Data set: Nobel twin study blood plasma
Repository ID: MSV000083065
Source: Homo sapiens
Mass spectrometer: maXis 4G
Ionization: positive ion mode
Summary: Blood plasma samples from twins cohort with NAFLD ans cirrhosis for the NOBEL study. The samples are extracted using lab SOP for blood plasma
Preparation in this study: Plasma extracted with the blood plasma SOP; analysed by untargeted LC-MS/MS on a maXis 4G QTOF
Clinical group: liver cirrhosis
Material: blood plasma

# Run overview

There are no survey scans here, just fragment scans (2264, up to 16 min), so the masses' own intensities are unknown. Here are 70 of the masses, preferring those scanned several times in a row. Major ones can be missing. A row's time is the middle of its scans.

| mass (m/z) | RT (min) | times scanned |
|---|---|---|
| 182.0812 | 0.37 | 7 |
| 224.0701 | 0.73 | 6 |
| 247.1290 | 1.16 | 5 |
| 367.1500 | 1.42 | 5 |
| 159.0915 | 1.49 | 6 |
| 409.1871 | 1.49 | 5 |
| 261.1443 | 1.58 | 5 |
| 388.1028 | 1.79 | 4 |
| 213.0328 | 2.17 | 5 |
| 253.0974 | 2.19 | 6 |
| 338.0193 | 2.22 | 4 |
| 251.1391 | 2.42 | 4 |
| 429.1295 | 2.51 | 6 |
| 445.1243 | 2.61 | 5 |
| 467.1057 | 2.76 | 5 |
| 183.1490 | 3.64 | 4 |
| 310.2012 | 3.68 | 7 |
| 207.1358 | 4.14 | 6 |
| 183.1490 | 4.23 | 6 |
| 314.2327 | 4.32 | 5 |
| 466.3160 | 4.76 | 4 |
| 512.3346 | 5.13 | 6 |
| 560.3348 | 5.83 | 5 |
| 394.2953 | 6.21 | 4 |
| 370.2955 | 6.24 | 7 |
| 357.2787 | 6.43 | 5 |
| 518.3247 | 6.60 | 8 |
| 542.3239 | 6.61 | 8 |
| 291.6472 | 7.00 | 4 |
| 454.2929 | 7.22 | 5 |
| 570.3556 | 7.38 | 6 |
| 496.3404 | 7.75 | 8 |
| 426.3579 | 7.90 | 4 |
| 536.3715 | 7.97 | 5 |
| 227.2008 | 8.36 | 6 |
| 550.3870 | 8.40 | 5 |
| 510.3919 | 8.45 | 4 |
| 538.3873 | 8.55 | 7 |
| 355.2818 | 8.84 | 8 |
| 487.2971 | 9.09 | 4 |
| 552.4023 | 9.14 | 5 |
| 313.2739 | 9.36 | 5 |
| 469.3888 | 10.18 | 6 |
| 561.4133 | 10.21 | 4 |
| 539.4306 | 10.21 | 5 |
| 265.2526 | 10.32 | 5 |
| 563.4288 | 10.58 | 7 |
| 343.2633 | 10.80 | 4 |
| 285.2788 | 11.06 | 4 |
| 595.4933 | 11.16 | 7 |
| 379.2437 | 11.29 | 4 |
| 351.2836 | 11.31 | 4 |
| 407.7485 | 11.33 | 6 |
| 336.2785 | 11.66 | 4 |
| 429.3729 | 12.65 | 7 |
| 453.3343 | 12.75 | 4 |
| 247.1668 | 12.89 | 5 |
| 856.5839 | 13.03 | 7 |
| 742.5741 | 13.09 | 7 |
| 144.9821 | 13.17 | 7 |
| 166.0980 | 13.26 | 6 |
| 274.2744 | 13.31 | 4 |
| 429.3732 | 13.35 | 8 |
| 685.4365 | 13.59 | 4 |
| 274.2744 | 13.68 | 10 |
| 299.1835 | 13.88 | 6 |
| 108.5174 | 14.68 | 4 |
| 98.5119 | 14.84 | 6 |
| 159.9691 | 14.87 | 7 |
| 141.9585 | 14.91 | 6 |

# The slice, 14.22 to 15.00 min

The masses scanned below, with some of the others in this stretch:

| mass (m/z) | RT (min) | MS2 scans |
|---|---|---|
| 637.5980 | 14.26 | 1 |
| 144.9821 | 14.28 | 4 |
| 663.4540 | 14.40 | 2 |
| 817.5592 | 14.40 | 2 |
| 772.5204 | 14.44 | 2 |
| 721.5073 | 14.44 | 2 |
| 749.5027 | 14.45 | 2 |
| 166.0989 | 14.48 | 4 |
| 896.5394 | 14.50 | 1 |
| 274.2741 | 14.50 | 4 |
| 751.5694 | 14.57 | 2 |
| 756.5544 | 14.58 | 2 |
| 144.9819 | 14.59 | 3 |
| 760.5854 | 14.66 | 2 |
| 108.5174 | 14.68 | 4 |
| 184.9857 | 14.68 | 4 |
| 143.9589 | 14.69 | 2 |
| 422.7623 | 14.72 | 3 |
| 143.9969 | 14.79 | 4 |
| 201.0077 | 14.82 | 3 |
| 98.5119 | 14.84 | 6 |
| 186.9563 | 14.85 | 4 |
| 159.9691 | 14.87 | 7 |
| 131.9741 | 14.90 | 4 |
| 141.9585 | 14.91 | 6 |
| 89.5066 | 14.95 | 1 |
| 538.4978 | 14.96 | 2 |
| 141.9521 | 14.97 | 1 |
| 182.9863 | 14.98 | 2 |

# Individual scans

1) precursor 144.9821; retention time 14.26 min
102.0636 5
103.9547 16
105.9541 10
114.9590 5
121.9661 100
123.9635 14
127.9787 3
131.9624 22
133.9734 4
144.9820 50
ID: Likely inorganic or metal-containing ion.

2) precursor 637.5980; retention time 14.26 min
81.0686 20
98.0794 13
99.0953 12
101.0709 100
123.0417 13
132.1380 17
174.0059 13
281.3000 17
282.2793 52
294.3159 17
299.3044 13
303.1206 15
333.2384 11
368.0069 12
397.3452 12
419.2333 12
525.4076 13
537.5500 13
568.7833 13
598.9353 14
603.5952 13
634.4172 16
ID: By mass alone: 132.1380 C7H18NO+, 101.0709 C4H9N2O+. No formula scored well. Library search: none.

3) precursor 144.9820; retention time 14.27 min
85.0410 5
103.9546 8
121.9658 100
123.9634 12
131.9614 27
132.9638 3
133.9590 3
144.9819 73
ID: Likely inorganic or metal-containing ion.

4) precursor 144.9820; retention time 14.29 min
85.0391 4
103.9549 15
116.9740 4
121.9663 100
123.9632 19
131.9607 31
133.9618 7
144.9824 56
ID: Likely inorganic or metal-containing ion.

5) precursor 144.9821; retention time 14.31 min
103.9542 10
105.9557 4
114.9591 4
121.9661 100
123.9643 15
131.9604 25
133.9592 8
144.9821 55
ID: Likely inorganic or metal-containing ion.

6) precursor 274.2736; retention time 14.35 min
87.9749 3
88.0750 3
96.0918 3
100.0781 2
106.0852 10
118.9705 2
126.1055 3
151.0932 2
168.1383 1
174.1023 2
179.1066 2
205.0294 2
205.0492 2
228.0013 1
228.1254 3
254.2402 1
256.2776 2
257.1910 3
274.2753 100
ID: By mass alone: 88.0750 C4H10NO+. No formula scored well. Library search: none.

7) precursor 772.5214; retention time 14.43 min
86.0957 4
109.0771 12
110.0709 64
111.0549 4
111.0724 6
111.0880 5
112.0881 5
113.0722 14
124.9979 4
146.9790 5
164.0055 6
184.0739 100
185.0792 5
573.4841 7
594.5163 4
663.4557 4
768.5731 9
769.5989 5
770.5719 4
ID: Best ion formula, uncertain: C43H76NNaO7P+. A better scan would help confirm this.
Peaks: 573.4841: C35H66NaO4+

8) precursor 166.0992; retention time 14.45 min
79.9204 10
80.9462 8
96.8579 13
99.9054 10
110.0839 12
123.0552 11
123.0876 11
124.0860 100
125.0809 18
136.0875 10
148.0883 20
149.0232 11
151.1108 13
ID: Best ion formula, uncertain: C6H17NO2P+. May be an in-source fragment.

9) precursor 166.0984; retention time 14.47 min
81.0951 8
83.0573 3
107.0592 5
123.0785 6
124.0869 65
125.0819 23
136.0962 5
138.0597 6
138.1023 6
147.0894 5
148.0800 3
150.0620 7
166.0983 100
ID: Losses from the precursor: C2H2O to 124.0869. By mass alone: 138.1023 C7H12N3+, 124.0869 C6H10N3+. No formula scored well. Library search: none.

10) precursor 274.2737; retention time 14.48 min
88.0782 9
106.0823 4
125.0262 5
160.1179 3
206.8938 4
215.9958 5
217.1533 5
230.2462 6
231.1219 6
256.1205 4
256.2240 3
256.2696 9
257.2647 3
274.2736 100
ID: Best ion formula, uncertain: C16H36NO2+.

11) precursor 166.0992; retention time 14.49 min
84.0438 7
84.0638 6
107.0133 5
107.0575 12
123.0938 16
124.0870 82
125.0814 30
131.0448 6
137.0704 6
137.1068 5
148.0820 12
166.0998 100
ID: Losses from the precursor: HNCO to 123.0938. By mass alone: 124.0870 C6H10N3+. No formula scored well. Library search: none.

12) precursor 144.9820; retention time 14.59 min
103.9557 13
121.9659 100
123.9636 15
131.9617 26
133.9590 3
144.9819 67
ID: Likely inorganic or metal-containing ion.

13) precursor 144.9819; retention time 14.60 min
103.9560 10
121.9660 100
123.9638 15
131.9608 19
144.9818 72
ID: Likely inorganic or metal-containing ion.

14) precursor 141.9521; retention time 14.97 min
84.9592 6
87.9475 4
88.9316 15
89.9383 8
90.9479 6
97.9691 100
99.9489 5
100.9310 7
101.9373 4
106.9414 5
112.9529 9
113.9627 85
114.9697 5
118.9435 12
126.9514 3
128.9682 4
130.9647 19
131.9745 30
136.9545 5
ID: Likely inorganic or metal-containing ion.

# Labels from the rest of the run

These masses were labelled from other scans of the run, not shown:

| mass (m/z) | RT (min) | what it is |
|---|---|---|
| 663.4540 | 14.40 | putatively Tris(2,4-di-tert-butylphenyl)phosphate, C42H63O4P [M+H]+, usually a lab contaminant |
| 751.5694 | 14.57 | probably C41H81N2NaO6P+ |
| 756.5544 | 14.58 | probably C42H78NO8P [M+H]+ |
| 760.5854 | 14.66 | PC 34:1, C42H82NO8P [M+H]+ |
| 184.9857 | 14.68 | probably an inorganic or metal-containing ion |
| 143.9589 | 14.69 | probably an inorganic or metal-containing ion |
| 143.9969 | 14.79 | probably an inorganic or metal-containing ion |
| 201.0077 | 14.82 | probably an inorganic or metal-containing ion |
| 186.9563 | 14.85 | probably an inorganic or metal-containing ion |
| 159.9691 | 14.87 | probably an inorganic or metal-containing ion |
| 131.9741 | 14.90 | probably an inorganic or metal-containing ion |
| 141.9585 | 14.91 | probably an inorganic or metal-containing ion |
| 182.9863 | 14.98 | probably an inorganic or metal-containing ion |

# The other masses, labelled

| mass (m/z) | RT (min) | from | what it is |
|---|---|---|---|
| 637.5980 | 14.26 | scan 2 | no label |
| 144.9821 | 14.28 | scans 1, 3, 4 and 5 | probably an inorganic or metal-containing ion |
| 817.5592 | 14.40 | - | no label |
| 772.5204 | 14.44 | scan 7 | tentatively C43H76NNaO7P+ |
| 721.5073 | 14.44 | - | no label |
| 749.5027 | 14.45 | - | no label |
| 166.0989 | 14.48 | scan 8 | tentatively C6H17NO2P+ |
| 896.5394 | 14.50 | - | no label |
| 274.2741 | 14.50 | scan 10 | tentatively C16H36NO2+ |
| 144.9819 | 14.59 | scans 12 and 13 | probably an inorganic or metal-containing ion |
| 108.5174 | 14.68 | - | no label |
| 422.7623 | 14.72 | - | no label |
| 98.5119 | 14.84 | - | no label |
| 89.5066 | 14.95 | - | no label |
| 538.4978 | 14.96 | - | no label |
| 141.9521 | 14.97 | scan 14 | probably an inorganic or metal-containing ion |